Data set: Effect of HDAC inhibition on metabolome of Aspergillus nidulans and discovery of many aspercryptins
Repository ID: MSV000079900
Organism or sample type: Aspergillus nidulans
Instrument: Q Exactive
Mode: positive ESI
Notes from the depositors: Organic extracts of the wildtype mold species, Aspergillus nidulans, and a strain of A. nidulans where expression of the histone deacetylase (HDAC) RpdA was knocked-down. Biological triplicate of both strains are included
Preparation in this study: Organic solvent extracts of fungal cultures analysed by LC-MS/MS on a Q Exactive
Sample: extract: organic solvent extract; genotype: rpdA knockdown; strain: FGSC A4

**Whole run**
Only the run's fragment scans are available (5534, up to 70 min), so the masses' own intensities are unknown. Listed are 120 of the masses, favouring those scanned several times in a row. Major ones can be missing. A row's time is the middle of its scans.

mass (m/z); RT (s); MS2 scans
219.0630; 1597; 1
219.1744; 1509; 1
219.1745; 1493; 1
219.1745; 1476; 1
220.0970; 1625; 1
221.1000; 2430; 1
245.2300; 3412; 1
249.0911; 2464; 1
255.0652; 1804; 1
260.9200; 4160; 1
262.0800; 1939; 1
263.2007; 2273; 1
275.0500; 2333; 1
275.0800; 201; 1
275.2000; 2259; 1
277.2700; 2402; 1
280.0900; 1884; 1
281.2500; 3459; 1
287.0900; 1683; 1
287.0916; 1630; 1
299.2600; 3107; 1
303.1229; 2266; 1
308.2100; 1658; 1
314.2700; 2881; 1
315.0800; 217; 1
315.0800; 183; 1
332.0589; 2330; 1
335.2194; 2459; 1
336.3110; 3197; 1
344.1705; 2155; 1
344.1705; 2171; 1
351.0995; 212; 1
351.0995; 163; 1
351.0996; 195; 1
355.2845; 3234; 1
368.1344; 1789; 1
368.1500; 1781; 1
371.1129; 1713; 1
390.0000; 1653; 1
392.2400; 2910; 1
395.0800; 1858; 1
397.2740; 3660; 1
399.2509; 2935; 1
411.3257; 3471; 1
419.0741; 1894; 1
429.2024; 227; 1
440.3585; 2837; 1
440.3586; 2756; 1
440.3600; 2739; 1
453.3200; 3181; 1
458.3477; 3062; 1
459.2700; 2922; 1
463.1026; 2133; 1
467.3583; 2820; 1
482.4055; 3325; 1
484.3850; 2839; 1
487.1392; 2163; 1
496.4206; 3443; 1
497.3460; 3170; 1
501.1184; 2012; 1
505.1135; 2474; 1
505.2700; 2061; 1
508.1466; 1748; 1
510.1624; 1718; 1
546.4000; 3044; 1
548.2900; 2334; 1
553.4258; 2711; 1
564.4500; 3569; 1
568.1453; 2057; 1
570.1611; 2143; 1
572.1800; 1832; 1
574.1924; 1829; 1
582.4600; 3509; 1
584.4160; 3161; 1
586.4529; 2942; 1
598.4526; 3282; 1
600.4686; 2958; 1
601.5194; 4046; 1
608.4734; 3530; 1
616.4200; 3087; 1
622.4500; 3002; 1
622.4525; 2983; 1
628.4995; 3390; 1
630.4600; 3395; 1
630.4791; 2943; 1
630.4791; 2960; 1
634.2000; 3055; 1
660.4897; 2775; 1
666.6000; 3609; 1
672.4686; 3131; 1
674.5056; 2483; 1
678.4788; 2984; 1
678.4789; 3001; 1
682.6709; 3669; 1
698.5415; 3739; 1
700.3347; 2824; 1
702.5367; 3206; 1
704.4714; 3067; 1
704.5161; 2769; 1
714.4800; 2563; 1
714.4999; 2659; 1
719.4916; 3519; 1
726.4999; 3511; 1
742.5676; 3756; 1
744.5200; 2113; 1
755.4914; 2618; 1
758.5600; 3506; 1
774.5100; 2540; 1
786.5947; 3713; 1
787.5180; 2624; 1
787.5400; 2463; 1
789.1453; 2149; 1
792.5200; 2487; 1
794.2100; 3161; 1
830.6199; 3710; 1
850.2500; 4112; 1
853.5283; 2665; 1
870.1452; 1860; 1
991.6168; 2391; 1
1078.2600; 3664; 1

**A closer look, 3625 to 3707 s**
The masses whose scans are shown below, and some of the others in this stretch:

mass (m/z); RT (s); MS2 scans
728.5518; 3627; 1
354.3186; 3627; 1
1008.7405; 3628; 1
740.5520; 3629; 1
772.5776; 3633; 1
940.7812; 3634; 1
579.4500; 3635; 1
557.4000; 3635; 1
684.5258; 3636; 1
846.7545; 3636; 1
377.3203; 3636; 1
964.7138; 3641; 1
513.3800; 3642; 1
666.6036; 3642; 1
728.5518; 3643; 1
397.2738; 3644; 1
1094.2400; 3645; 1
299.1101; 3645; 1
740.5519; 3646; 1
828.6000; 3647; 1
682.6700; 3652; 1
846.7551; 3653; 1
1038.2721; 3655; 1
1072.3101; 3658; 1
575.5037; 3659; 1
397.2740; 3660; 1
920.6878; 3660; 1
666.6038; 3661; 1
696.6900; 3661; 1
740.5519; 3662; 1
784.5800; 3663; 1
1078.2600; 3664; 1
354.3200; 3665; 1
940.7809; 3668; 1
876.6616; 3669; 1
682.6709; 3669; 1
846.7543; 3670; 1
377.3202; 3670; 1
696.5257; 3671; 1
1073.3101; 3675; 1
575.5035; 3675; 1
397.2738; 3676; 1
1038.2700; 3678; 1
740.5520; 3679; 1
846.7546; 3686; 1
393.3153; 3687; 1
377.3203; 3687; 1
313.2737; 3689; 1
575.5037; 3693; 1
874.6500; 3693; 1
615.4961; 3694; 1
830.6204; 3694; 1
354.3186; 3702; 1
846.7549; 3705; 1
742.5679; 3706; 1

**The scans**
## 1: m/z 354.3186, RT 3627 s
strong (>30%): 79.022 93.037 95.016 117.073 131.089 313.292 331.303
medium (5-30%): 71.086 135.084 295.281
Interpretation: Fragments with one fitting formula: 71.086 C5H11+. Formula: undetermined. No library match.

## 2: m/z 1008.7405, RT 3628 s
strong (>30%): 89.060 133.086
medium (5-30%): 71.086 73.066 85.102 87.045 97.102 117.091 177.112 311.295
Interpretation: [M+NH4]+ of C50H102O18; a weak lead is CCCCCCCCCCCCCCCCOCCOCCOCCOCCOCCOCCOCCOCCOCCOCCOCCOCCOCCOCCOCCOCCOCCO or something close to it.
Assigned peaks: 71.086 C5H11+ | 73.066 C4H9O+ | 85.102 C6H13+ | 87.045 C4H7O2+ | 89.060 C4H9O2+ | 97.102 C7H13+ | 117.091 C6H13O2+ | 133.086 C6H13O3+ | 177.112 C8H17O4+ | 311.295 C20H39O2+

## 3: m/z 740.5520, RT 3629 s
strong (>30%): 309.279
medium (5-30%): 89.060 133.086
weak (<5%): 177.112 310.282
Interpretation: Ion C38H78NO12+, likely [M+NH4]+ of C38H74O12; structure open.
Assigned peaks: 89.060 C4H9O2+ | 133.086 C6H13O3+ | 309.279 C20H37O2+
Possible structures for C38H74O12 [M+NH4]+ (probability): 0.22 CCCCCCCCC=CCCCCCCCC(=O)OCCOCCOCCOCCOCCOCCOCCOCCOCCOCCO (in silico) | 0.78 something else

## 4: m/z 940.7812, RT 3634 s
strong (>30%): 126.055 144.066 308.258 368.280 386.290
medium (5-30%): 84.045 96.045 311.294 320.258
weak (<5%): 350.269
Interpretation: Fragments with one fitting formula: 144.066 C6H10NO3+, 96.045 C5H6NO+, 84.045 C4H6NO+. Commonly read as 84.045 (glutamate or glutamine fragment), though other structures fit. Formula: undetermined. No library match.

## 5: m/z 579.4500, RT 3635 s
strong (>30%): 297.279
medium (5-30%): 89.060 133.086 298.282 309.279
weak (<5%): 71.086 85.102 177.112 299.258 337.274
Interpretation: Fragments with one fitting formula: 89.060 C4H9O2+. Ranked ion formulas (unconfirmed): C30H64N2O6P+ 0.48. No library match.

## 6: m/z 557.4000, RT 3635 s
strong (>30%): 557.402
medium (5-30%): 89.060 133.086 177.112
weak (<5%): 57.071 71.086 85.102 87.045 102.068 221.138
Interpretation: Fragments with one fitting formula: 89.060 C4H9O2+, 87.045 C4H7O2+, 85.102 C6H13+, 71.086 C5H11+, 57.071 C4H9+. Commonly read as 89.060 (polyethylene glycol unit), though other structures fit. Formula: undetermined. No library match.

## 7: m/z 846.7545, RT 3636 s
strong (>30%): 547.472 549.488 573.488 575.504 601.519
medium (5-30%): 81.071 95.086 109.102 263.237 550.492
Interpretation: Lipid: TG 50:3 (C53H96O6, [M+NH4]+). Only the total of carbons and double bonds is known.
Assigned peaks: 81.071 C6H9+ | 95.086 C7H11+ | 109.102 C8H13+ | 263.237 C18H31O+ | 547.472 C35H63O4+ | 549.488 C35H65O4+ | 573.488 C37H65O4+ | 575.504 C37H67O4+ | 601.519 C39H69O4+

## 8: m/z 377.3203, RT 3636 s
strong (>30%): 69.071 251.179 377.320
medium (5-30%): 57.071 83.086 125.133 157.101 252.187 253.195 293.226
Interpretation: Ion formula C28H41+; adduct and structure open.
Assigned peaks: 57.071 C4H9+ | 69.071 C5H9+ | 83.086 C6H11+ | 125.133 C9H17+ | 157.101 C12H13+ | 251.179 C19H23+ loss of C9H18 | 252.187 C19H24+• | 253.195 C19H25+ loss of C9H16 | 293.226 C22H29+ loss of C6H12 | 377.320 C28H41+ (precursor)

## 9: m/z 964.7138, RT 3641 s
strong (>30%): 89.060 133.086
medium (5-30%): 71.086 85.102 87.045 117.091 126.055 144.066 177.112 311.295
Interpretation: Ion C48H102NO17+, likely [M+NH4]+ of C48H98O17; structure open.
Assigned peaks: 71.086 C5H11+ | 85.102 C6H13+ | 87.045 C4H7O2+ | 89.060 C4H9O2+ | 117.091 C6H13O2+ | 133.086 C6H13O3+ | 177.112 C8H17O4+ | 311.295 C20H39O2+

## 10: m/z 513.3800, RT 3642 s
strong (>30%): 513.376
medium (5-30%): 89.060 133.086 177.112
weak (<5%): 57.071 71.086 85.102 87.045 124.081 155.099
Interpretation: Fragments with one fitting formula: 89.060 C4H9O2+, 87.045 C4H7O2+, 85.102 C6H13+, 71.086 C5H11+, 57.071 C4H9+. Commonly read as 89.060 (polyethylene glycol unit), though other structures fit. Ranked ion formulas (unconfirmed): C29H53O7+ 0.43. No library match.

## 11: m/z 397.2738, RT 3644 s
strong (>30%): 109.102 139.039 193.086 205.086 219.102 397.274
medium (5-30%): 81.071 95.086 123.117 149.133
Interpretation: Ion formula C26H37O3+; adduct and structure open.
Assigned peaks: 81.071 C6H9+ | 95.086 C7H11+ | 109.102 C8H13+ | 123.117 C9H15+ | 139.039 C7H7O3+ | 149.133 C11H17+ | 193.086 C11H13O3+ | 205.086 C12H13O3+ loss of C14H24 | 219.102 C13H15O3+ loss of C13H22 | 397.274 C26H37O3+ (precursor)

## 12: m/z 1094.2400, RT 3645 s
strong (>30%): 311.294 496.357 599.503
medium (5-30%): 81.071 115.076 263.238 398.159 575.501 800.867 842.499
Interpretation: Fragments with one fitting formula: 115.076 C6H11O2+, 81.071 C6H9+. Formula: undetermined. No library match.

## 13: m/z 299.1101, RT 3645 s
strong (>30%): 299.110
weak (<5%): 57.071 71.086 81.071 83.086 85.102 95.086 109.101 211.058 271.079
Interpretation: Neutral losses: C2H4 to 271.079. Ranked ion formulas (unconfirmed): C18H19O2S+ 0.78; C12H20NaO7+ 0.17. If C18H19O2S+: fragments: 271.079 C16H15O2S+, 211.058 C14H11S+, 109.101 C8H13+, 95.086 C7H11+, 85.102 C6H13+, 83.086 C6H11+, 81.071 C6H9+, 71.086 C5H11+, 57.071 C4H9+. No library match.

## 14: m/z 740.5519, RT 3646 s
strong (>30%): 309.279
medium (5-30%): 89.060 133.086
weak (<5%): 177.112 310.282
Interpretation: Ion C38H78NO12+, likely [M+NH4]+ of C38H74O12; structure open.
Assigned peaks: 89.060 C4H9O2+ | 133.086 C6H13O3+ | 309.279 C20H37O2+
Possible structures for C38H74O12 [M+NH4]+ (probability): 0.22 CCCCCCCCC=CCCCCCCCC(=O)OCCOCCOCCOCCOCCOCCOCCOCCOCCOCCO (in silico) | 0.78 something else

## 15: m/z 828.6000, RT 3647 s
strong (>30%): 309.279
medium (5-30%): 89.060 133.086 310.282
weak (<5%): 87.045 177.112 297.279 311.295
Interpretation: [M+NH4]+ of C42H82O14; a weak lead is CCCCCCCCC=CCCCCCCCC(=O)OCCOCCOCCOCCOCCOCCOCCOCCOCCOCCOCCOCCO or something close to it.
Assigned peaks: 89.060 C4H9O2+ | 133.086 C6H13O3+ | 177.112 C8H17O4+ | 309.279 C20H37O2+

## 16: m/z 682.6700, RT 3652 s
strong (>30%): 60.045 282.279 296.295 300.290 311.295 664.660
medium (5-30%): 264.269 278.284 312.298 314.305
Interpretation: Ion C43H88NO4+, likely [M+H]+ of C43H87NO4; structure open. Class: Sphingolipids.
Assigned peaks: 60.045 C2H6NO+ | 264.269 C18H34N+ | 278.284 C19H36N+ | 282.279 C18H36NO+ | 296.295 C19H38NO+ | 300.290 C18H38NO2+ | 311.295 C20H39O2+ | 314.305 C19H40NO2+ | 664.660 C43H86NO3+ loss of H2O

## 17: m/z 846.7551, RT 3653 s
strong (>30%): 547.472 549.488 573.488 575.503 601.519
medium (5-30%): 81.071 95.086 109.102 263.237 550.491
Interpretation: triacylglycerol; TG 50:3; C53H96O6; [M+NH4]+.
Assigned peaks: 81.071 C6H9+ | 95.086 C7H11+ | 109.102 C8H13+ | 263.237 C18H31O+ | 547.472 C35H63O4+ | 549.488 C35H65O4+ | 573.488 C37H65O4+ | 575.503 C37H67O4+ | 601.519 C39H69O4+

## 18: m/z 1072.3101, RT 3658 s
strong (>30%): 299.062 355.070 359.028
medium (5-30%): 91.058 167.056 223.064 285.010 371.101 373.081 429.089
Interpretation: Likely siloxane background ion.

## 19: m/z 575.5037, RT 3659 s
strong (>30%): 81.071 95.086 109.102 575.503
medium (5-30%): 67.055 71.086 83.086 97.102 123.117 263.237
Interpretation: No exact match. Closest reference: DG 34:1 ([M+H-H2O]+ 577.5190), shifted by -2.0157 (-H2). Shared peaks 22, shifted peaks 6. That gives C37H67O4+. The link is tentative.
Assigned peaks: 67.055 C5H7+ | 71.086 C5H11+ | 81.071 C6H9+ | 83.086 C6H11+ | 95.086 C7H11+ | 97.102 C7H13+ | 109.102 C8H13+ | 123.117 C9H15+ | 263.237 C18H31O+ | 575.503 C37H67O4+ (precursor)

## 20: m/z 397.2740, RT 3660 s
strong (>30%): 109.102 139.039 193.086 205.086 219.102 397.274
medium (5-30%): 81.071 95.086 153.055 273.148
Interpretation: Ion formula C26H37O3+; adduct and structure open.
Assigned peaks: 81.071 C6H9+ | 95.086 C7H11+ | 109.102 C8H13+ | 139.039 C7H7O3+ | 153.055 C8H9O3+ | 193.086 C11H13O3+ | 205.086 C12H13O3+ loss of C14H24 | 219.102 C13H15O3+ loss of C13H22 | 273.148 C17H21O3+ loss of C9H16 | 397.274 C26H37O3+ (precursor)

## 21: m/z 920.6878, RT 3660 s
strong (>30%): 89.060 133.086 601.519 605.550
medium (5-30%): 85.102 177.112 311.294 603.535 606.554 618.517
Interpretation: Best ion formula, uncertain: C46H98NO16+. This spectrum alone may not be enough to confirm it.
Assigned peaks: 85.102 C6H13+ | 89.060 C4H9O2+ | 133.086 C6H13O3+ | 177.112 C8H17O4+ | 311.294 C20H39O2+
Possible structures for C46H94O16 [M+NH4]+ (probability): 0.12 CCCCCCCCCCCCCCCCOCCOCCOCCOCCOCCOCCOCCOCCOCCOCCOCCOCCOCCOCCOCCO | 0.88 something else

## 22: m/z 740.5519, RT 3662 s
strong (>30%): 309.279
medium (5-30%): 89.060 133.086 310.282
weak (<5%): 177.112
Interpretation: Ion C38H78NO12+, likely [M+NH4]+ of C38H74O12; structure open.
Assigned peaks: 89.060 C4H9O2+ | 133.086 C6H13O3+ | 309.279 C20H37O2+
Possible structures for C38H74O12 [M+NH4]+ (probability): 0.22 CCCCCCCCC=CCCCCCCCC(=O)OCCOCCOCCOCCOCCOCCOCCOCCOCCOCCO (in silico) | 0.78 something else

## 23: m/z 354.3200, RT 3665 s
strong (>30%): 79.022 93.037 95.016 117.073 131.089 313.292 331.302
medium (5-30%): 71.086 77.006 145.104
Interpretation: Fragments with one fitting formula: 71.086 C5H11+. Formula: undetermined. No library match.

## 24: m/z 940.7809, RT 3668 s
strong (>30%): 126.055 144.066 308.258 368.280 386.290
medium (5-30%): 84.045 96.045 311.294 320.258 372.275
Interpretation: Fragments with one fitting formula: 144.066 C6H10NO3+, 126.055 C6H8NO2+, 96.045 C5H6NO+, 84.045 C4H6NO+. Commonly read as 84.045 (glutamate or glutamine fragment), though other structures fit. Formula: undetermined. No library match.

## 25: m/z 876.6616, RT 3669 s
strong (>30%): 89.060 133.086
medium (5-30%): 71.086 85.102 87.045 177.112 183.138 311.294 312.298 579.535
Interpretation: Ion C44H94NO15+, likely [M+NH4]+ of C44H90O15; structure open.
Assigned peaks: 71.086 C5H11+ | 85.102 C6H13+ | 87.045 C4H7O2+ | 89.060 C4H9O2+ | 133.086 C6H13O3+ | 177.112 C8H17O4+ | 183.138 C11H19O2+ | 311.294 C20H39O2+
Possible structures for C44H90O15 [M+NH4]+ (probability): 0.44 CCCCCCCCCCCCCCCCOCCOCCOCCOCCOCCOCCOCCOCCOCCOCCOCCOCCOCCOCCO | 0.14 CCCCCCCCOCCOCCOCCOCCOCCOCCOCCOCCOCCOCCOCCOCCOCCOCCOCCCCCCCC | 0.42 something else

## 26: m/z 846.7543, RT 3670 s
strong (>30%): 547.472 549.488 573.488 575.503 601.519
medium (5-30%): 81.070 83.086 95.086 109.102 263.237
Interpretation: triacylglycerol; TG 50:3; C53H96O6; [M+NH4]+. Sum composition; the individual chains are not resolved.
Assigned peaks: 81.070 C6H9+ | 83.086 C6H11+ | 95.086 C7H11+ | 109.102 C8H13+ | 263.237 C18H31O+ | 547.472 C35H63O4+ | 549.488 C35H65O4+ | 573.488 C37H65O4+ | 575.503 C37H67O4+ | 601.519 C39H69O4+

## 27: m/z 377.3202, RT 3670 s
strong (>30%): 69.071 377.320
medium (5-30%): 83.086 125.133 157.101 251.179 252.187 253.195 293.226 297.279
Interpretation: Ion formula C28H41+; adduct and structure open. Class: Steroids and steroid derivatives. May be an in-source fragment.
Assigned peaks: 69.071 C5H9+ | 83.086 C6H11+ | 125.133 C9H17+ | 157.101 C12H13+ | 251.179 C19H23+ loss of C9H18 | 252.187 C19H24+• | 253.195 C19H25+ loss of C9H16 | 293.226 C22H29+ loss of C6H12 | 377.320 C28H41+ (precursor)

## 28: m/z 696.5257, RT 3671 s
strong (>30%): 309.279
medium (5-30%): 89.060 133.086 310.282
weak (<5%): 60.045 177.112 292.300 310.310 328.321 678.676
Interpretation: [M+NH4]+ of C36H70O11; a weak lead is CCCCCCCCC=CCCCCCCCC(=O)OCCOCCOCCOCCOCCOCCOCCOCCOCCO or something close to it.
Assigned peaks: 89.060 C4H9O2+ | 133.086 C6H13O3+ | 309.279 C20H37O2+

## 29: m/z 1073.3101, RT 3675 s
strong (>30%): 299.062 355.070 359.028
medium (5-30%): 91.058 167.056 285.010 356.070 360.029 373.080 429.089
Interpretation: Likely siloxane background ion.

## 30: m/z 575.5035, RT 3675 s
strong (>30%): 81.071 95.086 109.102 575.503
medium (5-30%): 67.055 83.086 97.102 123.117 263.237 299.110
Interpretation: Ion formula C37H67O4+; adduct and structure open.
Assigned peaks: 67.055 C5H7+ | 81.071 C6H9+ | 83.086 C6H11+ | 95.086 C7H11+ | 97.102 C7H13+ | 109.102 C8H13+ | 123.117 C9H15+ | 263.237 C18H31O+ | 575.503 C37H67O4+ (precursor)

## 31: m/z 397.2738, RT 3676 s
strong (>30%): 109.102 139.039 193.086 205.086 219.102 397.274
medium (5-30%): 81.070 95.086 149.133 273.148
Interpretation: Ion formula C26H37O3+; adduct and structure open.
Assigned peaks: 81.070 C6H9+ | 95.086 C7H11+ | 109.102 C8H13+ | 139.039 C7H7O3+ | 149.133 C11H17+ | 193.086 C11H13O3+ | 205.086 C12H13O3+ loss of C14H24 | 219.102 C13H15O3+ loss of C13H22 | 273.148 C17H21O3+ loss of C9H16 | 397.274 C26H37O3+ (precursor)

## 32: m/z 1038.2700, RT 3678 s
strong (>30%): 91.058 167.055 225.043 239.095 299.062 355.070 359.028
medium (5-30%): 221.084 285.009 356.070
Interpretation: Likely siloxane background ion.

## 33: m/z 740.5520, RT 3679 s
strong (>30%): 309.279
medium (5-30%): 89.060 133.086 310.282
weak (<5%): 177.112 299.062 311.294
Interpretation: Ion C38H78NO12+, likely [M+NH4]+ of C38H74O12; structure open. Class: Fatty Acyls.
Assigned peaks: 89.060 C4H9O2+ | 133.086 C6H13O3+ | 309.279 C20H37O2+
Possible structures for C38H74O12 [M+NH4]+ (probability): 0.22 CCCCCCCCC=CCCCCCCCC(=O)OCCOCCOCCOCCOCCOCCOCCOCCOCCOCCO (in silico) | 0.78 something else

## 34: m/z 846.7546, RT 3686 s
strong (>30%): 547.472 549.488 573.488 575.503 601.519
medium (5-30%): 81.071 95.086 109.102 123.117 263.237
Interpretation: Lipid: TG 50:3 (C53H96O6, [M+NH4]+). Only the total of carbons and double bonds is known.
Assigned peaks: 81.071 C6H9+ | 95.086 C7H11+ | 109.102 C8H13+ | 123.117 C9H15+ | 263.237 C18H31O+ | 547.472 C35H63O4+ | 549.488 C35H65O4+ | 573.488 C37H65O4+ | 575.503 C37H67O4+ | 601.519 C39H69O4+

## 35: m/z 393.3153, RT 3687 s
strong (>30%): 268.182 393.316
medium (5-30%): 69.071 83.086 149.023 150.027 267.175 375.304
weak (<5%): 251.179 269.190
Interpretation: Ion formula C28H41O+; adduct and structure open.
Assigned peaks: 69.071 C5H9+ | 83.086 C6H11+ | 251.179 C19H23+ loss of C9H18O | 267.175 C19H23O+ loss of C9H18 | 268.182 C19H24O+• | 375.304 C28H39+ loss of H2O | 393.316 C28H41O+ (precursor)

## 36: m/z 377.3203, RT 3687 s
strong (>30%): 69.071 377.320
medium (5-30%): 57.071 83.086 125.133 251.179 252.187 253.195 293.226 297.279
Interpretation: Ion formula C28H41+; adduct and structure open.
Assigned peaks: 57.071 C4H9+ | 69.071 C5H9+ | 83.086 C6H11+ | 125.133 C9H17+ | 251.179 C19H23+ loss of C9H18 | 252.187 C19H24+• | 253.195 C19H25+ loss of C9H16 | 293.226 C22H29+ loss of C6H12 | 377.320 C28H41+ (precursor)

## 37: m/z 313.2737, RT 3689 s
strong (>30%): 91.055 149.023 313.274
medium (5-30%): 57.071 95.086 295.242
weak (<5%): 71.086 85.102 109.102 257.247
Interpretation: Tentatively the lipid MG 16:0 (C19H38O4, [M+H-H2O]+).
Assigned peaks: 57.071 C4H9+ | 71.086 C5H11+ | 85.102 C6H13+ | 91.055 C7H7+ | 95.086 C7H11+ | 109.102 C8H13+ | 257.247 C16H33O2+ loss of C3H4O | 313.274 C19H37O3+ (precursor)

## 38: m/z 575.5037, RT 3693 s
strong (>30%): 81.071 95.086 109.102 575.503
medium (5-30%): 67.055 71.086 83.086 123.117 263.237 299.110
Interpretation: Ion formula C37H67O4+; adduct and structure open.
Assigned peaks: 67.055 C5H7+ | 71.086 C5H11+ | 81.071 C6H9+ | 83.086 C6H11+ | 95.086 C7H11+ | 109.102 C8H13+ | 123.117 C9H15+ | 263.237 C18H31O+ | 575.503 C37H67O4+ (precursor)

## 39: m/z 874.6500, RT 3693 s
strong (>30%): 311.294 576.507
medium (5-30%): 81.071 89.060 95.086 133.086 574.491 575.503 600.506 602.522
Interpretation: Fragments with one fitting formula: 95.086 C7H11+, 89.060 C4H9O2+, 81.071 C6H9+. Commonly read as 89.060 (polyethylene glycol unit), though other structures fit. Formula: undetermined. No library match.

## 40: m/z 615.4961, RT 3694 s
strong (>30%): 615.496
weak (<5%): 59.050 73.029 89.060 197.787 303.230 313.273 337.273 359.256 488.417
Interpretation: Best ion formula, uncertain: C37H68NaO5+.
Assigned peaks: 59.050 C3H7O+ | 73.029 C3H5O2+ | 303.230 C18H32NaO2+ | 313.273 C19H37O3+ | 359.256 C21H36NaO3+ | 615.496 C37H68NaO5+ (precursor)

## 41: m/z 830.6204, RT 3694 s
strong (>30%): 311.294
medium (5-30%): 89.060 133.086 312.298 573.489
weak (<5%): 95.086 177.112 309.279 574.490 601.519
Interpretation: [M+NH4]+ of C42H84O14; a weak lead is CCCCCCCCCCCCCCCCCC(=O)OCCOCCOCCOCCOCCOCCOCCOCCOCCOCCOCCOCCO or something close to it.
Assigned peaks: 89.060 C4H9O2+ | 133.086 C6H13O3+ | 177.112 C8H17O4+ | 311.294 C20H39O2+
Possible structures for C42H84O14 [M+NH4]+ (probability): 0.42 CCCCCCCCCCCCCCCCCC(=O)OCCOCCOCCOCCOCCOCCOCCOCCOCCOCCOCCOCCO | 0.58 something else

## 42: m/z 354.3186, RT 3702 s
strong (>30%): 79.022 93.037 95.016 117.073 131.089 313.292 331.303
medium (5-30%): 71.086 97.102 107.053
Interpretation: Fragments with one fitting formula: 97.102 C7H13+, 71.086 C5H11+. Formula: undetermined. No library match.

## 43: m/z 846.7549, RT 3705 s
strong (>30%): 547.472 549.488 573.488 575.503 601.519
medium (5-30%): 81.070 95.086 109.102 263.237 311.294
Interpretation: triacylglycerol; TG 50:3; C53H96O6; [M+NH4]+.
Assigned peaks: 81.070 C6H9+ | 95.086 C7H11+ | 109.102 C8H13+ | 263.237 C18H31O+ | 311.294 C20H39O2+ | 547.472 C35H63O4+ | 549.488 C35H65O4+ | 573.488 C37H65O4+ | 575.503 C37H67O4+ | 601.519 C39H69O4+

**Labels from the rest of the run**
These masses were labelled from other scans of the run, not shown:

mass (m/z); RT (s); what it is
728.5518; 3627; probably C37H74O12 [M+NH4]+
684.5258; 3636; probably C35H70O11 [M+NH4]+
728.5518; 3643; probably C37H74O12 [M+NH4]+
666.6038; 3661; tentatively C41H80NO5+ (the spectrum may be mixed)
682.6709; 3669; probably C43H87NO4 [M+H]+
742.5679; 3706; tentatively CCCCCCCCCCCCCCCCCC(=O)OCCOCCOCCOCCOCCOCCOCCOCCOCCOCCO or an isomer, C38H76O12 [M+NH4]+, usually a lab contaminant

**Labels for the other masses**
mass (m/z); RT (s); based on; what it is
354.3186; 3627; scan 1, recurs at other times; no label (perhaps background, or a peak's tail)
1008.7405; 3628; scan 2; tentatively CCCCCCCCCCCCCCCCOCCOCCOCCOCCOCCOCCOCCOCCOCCOCCOCCOCCOCCOCCOCCOCCOCCO or an isomer, C50H102O18 [M+NH4]+, usually a lab contaminant
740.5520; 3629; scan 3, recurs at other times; probably C38H74O12 [M+NH4]+ (perhaps background, or a peak's tail)
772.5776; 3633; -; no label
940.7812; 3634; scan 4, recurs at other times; no label (perhaps background, or a peak's tail)
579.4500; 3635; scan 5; no label
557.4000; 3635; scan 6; no label
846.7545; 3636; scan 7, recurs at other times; TG 50:3, C53H96O6 [M+NH4]+ (perhaps background, or a peak's tail)
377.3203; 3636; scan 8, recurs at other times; C28H41+ (perhaps background, or a peak's tail)
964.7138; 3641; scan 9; probably C48H98O17 [M+NH4]+, in a PEG-type series, so probably a contaminant
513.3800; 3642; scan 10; no label
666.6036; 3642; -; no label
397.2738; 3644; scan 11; C26H37O3+
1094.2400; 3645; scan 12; no label
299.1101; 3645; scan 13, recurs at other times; no label (perhaps background, or a peak's tail)
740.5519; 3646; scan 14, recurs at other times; probably C38H74O12 [M+NH4]+ (perhaps background, or a peak's tail)
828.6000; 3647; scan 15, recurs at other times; tentatively CCCCCCCCC=CCCCCCCCC(=O)OCCOCCOCCOCCOCCOCCOCCOCCOCCOCCOCCOCCO or an isomer, C42H82O14 [M+NH4]+, usually a lab contaminant (perhaps background, or a peak's tail)
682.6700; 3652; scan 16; probably C43H87NO4 [M+H]+
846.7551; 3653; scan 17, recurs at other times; TG 50:3, C53H96O6 [M+NH4]+ (perhaps background, or a peak's tail)
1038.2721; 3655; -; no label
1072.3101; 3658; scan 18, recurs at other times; probably a siloxane background ion (perhaps background, or a peak's tail)
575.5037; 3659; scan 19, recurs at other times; C37H67O4+ (perhaps background, or a peak's tail)
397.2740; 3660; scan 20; C26H37O3+
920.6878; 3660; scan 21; tentatively C46H98NO16+, in a PEG-type series, so probably a contaminant
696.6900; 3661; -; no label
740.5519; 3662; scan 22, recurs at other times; probably C38H74O12 [M+NH4]+ (perhaps background, or a peak's tail)
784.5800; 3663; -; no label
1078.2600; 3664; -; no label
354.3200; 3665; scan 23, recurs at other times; no label (perhaps background, or a peak's tail)
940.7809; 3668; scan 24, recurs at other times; no label (perhaps background, or a peak's tail)
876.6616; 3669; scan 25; probably C44H90O15 [M+NH4]+, in a PEG-type series, so probably a contaminant
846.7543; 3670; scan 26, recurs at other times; TG 50:3, C53H96O6 [M+NH4]+ (perhaps background, or a peak's tail)
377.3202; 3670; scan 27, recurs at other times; C28H41+ (perhaps background, or a peak's tail)
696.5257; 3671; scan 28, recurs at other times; tentatively CCCCCCCCC=CCCCCCCCC(=O)OCCOCCOCCOCCOCCOCCOCCOCCOCCO or an isomer, C36H70O11 [M+NH4]+, usually a lab contaminant (perhaps background, or a peak's tail)
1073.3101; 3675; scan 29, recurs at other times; probably a siloxane background ion (perhaps background, or a peak's tail)
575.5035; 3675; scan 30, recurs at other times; C37H67O4+ (perhaps background, or a peak's tail)
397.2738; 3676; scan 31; C26H37O3+
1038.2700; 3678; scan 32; probably a siloxane background ion
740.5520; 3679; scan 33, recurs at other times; probably C38H74O12 [M+NH4]+ (perhaps background, or a peak's tail)
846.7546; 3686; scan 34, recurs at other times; TG 50:3, C53H96O6 [M+NH4]+ (perhaps background, or a peak's tail)
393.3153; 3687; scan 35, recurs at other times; C28H41O+ (perhaps background, or a peak's tail)
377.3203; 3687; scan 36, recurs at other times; C28H41+ (perhaps background, or a peak's tail)
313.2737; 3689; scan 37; tentatively MG 16:0, C19H38O4 [M+H-H2O]+
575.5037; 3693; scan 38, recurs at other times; C37H67O4+ (perhaps background, or a peak's tail)
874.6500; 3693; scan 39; no label
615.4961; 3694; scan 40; tentatively C37H68NaO5+
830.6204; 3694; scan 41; tentatively CCCCCCCCCCCCCCCCCC(=O)OCCOCCOCCOCCOCCOCCOCCOCCOCCOCCOCCOCCO or an isomer, C42H84O14 [M+NH4]+, usually a lab contaminant
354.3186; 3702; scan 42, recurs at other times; no label (perhaps background, or a peak's tail)
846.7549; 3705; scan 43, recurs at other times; TG 50:3, C53H96O6 [M+NH4]+ (perhaps background, or a peak's tail)